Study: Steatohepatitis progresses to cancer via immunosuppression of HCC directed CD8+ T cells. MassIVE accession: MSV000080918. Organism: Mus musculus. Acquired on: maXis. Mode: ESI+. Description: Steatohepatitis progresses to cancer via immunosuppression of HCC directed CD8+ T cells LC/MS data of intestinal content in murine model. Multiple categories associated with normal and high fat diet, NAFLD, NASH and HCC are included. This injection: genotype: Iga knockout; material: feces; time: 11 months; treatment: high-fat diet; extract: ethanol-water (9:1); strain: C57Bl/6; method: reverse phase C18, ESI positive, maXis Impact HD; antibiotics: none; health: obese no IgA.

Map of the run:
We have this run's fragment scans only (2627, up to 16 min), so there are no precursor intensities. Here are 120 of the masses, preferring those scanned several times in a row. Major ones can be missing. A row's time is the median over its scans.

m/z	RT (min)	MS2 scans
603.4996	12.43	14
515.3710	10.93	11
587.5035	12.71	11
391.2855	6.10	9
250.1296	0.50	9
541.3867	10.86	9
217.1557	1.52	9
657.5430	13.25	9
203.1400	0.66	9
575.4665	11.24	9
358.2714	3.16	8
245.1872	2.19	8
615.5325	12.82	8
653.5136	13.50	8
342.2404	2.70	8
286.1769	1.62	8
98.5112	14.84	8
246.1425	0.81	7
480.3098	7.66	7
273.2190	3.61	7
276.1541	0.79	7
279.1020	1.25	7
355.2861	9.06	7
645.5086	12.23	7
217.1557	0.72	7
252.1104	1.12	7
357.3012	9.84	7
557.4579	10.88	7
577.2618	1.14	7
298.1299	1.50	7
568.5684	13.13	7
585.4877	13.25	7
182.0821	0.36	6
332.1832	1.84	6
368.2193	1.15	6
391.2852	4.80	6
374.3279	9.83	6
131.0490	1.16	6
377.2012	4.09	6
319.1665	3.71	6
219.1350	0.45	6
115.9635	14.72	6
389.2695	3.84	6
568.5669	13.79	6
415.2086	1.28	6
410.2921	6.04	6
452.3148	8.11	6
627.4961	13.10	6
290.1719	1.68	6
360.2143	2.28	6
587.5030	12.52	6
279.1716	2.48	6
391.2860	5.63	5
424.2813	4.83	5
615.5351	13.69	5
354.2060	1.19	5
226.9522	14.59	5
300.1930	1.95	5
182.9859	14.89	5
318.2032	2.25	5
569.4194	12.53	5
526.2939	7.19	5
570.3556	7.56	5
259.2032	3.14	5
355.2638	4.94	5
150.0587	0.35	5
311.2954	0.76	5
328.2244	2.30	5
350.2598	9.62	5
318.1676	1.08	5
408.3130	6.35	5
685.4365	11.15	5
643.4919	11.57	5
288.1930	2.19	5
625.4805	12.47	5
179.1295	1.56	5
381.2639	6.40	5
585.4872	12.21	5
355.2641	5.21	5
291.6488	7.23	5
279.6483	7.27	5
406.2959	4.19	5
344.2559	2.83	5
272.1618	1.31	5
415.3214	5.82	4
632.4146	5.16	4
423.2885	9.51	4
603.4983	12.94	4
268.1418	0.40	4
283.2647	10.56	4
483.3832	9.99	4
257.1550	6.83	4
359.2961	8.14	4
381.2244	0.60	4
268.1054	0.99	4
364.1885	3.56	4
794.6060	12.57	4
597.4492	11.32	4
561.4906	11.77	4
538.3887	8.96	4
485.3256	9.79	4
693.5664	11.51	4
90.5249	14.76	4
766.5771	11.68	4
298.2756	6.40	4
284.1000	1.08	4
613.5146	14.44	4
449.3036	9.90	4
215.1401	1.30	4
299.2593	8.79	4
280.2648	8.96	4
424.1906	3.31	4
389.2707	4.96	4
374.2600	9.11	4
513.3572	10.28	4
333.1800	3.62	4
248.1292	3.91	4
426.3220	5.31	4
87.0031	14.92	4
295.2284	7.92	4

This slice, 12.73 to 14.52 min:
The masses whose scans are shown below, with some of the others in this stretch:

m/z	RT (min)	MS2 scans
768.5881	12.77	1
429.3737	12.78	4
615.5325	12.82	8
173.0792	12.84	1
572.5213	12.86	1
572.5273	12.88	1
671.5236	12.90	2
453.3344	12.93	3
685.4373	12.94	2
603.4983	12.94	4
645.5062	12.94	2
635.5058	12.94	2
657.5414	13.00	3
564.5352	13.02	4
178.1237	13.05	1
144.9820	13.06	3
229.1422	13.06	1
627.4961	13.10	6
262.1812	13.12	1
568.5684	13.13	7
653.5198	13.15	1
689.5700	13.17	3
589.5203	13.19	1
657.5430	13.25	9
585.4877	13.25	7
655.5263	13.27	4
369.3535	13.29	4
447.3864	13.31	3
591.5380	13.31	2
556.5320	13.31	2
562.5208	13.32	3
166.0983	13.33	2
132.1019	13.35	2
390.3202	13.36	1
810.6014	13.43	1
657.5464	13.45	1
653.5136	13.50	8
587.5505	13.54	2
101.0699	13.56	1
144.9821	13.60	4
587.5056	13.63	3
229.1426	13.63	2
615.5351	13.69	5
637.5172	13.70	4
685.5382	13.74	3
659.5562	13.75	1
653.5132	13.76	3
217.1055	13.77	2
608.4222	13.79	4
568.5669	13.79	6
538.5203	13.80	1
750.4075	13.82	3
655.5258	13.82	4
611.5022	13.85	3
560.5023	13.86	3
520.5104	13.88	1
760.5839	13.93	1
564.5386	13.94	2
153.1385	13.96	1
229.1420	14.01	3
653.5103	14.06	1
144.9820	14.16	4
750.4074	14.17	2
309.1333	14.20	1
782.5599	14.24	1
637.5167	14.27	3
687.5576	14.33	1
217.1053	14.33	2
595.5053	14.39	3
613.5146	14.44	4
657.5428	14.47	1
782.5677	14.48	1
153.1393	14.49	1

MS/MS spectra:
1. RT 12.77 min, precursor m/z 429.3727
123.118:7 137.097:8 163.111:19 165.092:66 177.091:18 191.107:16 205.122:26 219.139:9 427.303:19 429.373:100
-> Best ion formula, uncertain: C29H49O2+.

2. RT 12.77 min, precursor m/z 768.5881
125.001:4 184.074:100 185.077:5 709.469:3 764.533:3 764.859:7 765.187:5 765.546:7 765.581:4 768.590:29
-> Composition C44H83NO7P+; not identified further. Likely class: Glycerophospholipids. A better scan would help confirm this.
Peak assignments:
  768.590: C44H83NO7P+ precursor
  184.074: C5H15NO4P+
  125.001: C2H6O4P+

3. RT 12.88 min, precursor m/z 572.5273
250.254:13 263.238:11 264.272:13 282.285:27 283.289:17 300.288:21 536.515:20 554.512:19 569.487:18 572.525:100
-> Composition C34H70NO5+; not identified further.

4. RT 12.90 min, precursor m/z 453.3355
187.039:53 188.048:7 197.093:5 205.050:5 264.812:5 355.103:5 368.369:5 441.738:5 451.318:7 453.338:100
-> Best ion formula, uncertain: C30H45O3+. A better scan would help confirm this.
Peak assignments:
  453.338: C30H45O3+ precursor
  187.039: C11H7O3+

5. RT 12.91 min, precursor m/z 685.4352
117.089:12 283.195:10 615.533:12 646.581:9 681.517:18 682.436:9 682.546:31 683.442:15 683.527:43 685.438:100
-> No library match. No formula scored well.

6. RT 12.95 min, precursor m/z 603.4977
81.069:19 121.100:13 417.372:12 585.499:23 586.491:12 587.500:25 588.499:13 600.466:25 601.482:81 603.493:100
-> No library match. No formula scored well.

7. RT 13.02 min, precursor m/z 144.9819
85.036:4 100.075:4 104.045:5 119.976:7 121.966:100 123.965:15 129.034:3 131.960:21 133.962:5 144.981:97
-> Likely inorganic or metal-containing ion.

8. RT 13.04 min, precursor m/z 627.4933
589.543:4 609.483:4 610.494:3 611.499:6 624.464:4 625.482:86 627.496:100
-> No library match. Tentative formulas, best first: C35H67N2O7+, score 0.17.

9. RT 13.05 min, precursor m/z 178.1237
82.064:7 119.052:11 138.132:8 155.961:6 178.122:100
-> Composition C11H16NO+; not identified further. A better scan would help confirm this.

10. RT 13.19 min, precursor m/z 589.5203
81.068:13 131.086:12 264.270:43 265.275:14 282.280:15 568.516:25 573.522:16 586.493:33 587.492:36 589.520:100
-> Best ion formula, uncertain: C38H69O4+. A better scan would help confirm this.

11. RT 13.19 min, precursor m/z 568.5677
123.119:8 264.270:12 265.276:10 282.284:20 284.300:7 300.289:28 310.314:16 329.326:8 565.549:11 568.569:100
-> Best ion formula, uncertain: C36H74NO3+.

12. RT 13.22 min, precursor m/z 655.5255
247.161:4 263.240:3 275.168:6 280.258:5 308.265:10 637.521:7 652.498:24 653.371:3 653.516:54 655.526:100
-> Composition C37H71N2O7+; not identified further. A better scan would help confirm this.

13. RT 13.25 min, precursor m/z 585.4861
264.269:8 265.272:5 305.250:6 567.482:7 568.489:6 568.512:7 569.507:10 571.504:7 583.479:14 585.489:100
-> Best ion formula, uncertain: C38H65O4+. A better scan would help confirm this.

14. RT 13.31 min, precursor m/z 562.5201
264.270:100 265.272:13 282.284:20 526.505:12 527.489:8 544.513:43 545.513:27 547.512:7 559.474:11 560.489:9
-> Probably Cer 36:3;O2, C36H67NO3, as [M+H]+.

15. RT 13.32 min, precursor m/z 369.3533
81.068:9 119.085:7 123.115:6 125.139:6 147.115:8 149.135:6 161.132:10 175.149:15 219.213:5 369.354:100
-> Best ion formula, uncertain: C27H45+.

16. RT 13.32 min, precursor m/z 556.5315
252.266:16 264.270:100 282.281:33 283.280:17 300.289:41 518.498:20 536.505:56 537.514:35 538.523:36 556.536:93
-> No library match. Tentative formulas, best first: C34H70NO4+, score 0.92. The first would be C34H69NO4 as [M+H]+. Assuming C34H70NO4+: fragment formulas: 300.289 C18H38NO2+, 264.270 C18H34N+.

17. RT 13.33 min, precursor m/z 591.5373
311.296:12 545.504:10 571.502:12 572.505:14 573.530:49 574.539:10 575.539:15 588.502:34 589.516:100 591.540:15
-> Best ion formula, uncertain: C38H71O4+.

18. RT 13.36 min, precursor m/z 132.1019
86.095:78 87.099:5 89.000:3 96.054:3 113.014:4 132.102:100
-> Composition C6H14NO2+; not identified further. A better scan would help confirm this.

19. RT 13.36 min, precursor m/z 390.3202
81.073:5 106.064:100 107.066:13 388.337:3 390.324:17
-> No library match. Tentative formulas, best first: C25H44NS+, score 0.20. Low-mass fragments fit 106.064 C7H8N+.

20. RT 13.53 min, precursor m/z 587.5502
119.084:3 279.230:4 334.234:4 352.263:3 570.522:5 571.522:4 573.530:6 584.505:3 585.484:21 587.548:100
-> Best ion formula, uncertain: C36H72N2NaO2+. Another ion of the same compound would help confirm this.

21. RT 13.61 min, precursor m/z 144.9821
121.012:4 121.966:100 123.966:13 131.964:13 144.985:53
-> Likely inorganic or metal-containing ion.

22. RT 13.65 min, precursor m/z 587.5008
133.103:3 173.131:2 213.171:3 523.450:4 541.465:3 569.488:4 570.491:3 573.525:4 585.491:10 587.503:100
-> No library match. No formula scored well. Neutral losses: H2O to 569.488.

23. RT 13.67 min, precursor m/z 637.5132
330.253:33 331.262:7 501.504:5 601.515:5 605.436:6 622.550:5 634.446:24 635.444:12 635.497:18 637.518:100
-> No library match. No formula scored well.

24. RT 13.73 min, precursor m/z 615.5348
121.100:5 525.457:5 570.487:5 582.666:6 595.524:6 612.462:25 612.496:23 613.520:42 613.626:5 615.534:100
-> Best ion formula, uncertain: C40H71O4+. A better scan would help confirm this.

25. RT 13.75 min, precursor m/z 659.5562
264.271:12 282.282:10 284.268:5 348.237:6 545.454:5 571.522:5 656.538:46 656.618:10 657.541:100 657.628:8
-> Likely inorganic or metal-containing ion. A better scan would help confirm this.

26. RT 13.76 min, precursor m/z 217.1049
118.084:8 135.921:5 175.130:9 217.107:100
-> Likely inorganic or metal-containing ion. A better scan would help confirm this.

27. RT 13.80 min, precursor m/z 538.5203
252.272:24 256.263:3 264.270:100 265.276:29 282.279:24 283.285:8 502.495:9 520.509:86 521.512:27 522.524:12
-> Fragments are those of a ceramide. Mass fits Cer 18:1;O2/16:0, C34H67NO3, as [M+H]+.
Peak assignments:
  520.509: C34H66NO2+
  502.495: C34H64NO+
  282.279: C18H36NO+
  264.270: C18H34N+

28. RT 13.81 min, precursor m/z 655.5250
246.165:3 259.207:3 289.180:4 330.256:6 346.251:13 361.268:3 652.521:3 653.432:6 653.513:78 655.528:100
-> Likely inorganic or metal-containing ion. A better scan would help confirm this.

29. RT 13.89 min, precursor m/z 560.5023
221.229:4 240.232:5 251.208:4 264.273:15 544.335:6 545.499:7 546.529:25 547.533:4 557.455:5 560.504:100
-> Elutes with scan 27, and the two masses fit one molecule, C34H67NO3, as [M+H]+ there and [M+Na]+ here. Without that clue: Best ion formula, uncertain: C36H66NO3+. A better scan would help confirm this.

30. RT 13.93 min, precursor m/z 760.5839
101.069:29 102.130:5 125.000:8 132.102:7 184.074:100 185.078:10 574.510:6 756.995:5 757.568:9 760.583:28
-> Ion C42H83NO8P+, likely [M+H]+ of C42H82NO8P; structure open.
Peak assignments:
  760.583: C42H83NO8P+ precursor
  184.074: C5H15NO4P+
  132.102: C6H14NO2+
  125.000: C2H6O4P+

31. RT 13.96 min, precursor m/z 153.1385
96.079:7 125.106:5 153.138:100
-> Best ion formula, uncertain: C9H17N2+. A better scan would help confirm this.

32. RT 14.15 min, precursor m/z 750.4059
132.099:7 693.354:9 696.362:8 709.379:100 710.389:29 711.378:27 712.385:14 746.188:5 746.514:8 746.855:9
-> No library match. Tentative formulas, best first: C37H61NNaO13+, score 0.10.

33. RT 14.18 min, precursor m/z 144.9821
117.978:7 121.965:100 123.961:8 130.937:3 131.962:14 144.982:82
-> Likely inorganic or metal-containing ion.

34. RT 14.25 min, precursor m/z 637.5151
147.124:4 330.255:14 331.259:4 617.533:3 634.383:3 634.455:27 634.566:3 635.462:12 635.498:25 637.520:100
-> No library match. No formula scored well. Low-mass fragments fit 147.124 C5H15N4O+.

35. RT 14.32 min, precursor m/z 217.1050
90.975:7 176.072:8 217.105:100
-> Likely inorganic or metal-containing ion. A better scan would help confirm this.

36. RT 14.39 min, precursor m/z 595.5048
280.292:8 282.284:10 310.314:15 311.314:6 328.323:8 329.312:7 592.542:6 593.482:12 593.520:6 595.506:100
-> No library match. No formula scored well.

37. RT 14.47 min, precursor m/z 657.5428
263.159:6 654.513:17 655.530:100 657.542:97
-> Best ion formula, uncertain: C40H74NaO5+. A better scan would help confirm this.

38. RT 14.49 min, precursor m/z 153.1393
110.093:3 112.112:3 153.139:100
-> Best ion formula, uncertain: C9H17N2+. A better scan would help confirm this.
Peak assignments:
  153.139: C9H17N2+ precursor
  112.112: C7H14N+

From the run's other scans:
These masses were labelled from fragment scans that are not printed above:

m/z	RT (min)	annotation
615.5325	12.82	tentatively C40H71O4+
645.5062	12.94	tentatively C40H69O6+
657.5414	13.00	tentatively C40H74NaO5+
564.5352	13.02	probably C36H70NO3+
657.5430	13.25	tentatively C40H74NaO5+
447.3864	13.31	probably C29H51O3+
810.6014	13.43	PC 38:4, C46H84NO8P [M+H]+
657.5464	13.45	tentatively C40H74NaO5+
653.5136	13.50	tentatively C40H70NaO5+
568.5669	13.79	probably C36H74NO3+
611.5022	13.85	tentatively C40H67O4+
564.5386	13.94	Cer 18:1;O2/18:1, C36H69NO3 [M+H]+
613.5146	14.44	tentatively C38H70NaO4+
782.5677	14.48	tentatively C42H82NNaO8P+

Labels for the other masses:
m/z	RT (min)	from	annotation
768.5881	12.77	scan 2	probably C44H83NO7P+
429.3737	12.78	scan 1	tentatively C29H49O2+
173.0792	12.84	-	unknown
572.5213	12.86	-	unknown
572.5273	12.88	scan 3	probably C34H70NO5+
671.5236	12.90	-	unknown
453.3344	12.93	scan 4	tentatively C30H45O3+
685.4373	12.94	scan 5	unknown
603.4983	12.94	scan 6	unknown
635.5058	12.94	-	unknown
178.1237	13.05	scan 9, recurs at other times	probably C11H16NO+ (perhaps background, or a peak's tail)
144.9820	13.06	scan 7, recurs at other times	probably an inorganic or metal-containing ion (perhaps background, or a peak's tail)
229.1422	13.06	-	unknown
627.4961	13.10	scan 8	unknown
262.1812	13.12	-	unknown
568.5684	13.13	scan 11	tentatively C36H74NO3+
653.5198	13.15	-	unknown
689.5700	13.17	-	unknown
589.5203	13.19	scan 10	tentatively C38H69O4+
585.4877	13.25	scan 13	tentatively C38H65O4+
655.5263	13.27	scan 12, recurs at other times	probably C37H71N2O7+ (perhaps background, or a peak's tail)
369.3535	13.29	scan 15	tentatively C27H45+
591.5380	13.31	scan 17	tentatively C38H71O4+
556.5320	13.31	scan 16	unknown
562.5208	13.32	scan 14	likely Cer 36:3;O2, C36H67NO3 [M+H]+
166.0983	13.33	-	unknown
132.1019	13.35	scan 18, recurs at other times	probably C6H14NO2+ (perhaps background, or a peak's tail)
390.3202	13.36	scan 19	unknown
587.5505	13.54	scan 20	tentatively C36H72N2NaO2+
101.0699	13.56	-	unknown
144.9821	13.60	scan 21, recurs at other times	probably an inorganic or metal-containing ion (perhaps background, or a peak's tail)
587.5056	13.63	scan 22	unknown
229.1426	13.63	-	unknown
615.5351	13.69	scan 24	tentatively C40H71O4+
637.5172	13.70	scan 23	unknown
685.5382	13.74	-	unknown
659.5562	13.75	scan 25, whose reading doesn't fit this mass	unknown
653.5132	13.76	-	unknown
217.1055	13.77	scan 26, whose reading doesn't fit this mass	unknown
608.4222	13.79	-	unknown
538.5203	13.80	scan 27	Cer 18:1;O2/16:0, C34H67NO3 [M+H]+
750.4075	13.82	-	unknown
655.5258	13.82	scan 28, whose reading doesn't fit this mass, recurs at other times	unknown (perhaps background, or a peak's tail)
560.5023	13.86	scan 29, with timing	tentatively C36H66NO3+, though it may just be [M+Na]+ of the molecule that gives 538.5203 (Cer 18:1;O2/16:0)
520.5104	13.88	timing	probably [M+H-H2O]+ of the molecule that gives 538.5203 (Cer 18:1;O2/16:0)
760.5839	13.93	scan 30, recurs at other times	probably C42H82NO8P [M+H]+ (perhaps background, or a peak's tail)
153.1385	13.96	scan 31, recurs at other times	tentatively C9H17N2+ (perhaps background, or a peak's tail)
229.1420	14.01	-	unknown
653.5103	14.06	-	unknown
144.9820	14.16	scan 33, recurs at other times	probably an inorganic or metal-containing ion (perhaps background, or a peak's tail)
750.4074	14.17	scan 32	unknown
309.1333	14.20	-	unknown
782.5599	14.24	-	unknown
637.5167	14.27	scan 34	unknown
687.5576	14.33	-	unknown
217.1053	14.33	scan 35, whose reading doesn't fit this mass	unknown
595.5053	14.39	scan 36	unknown
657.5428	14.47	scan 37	tentatively C40H74NaO5+
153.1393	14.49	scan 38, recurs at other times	tentatively C9H17N2+ (perhaps background, or a peak's tail)

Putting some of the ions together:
- At 13.80 min, 2 masses probably come from one molecule, Cer 18:1;O2/16:0 (C34H67NO3): 538.5203 [M+H]+ and 520.5104 [M+H-H2O]+.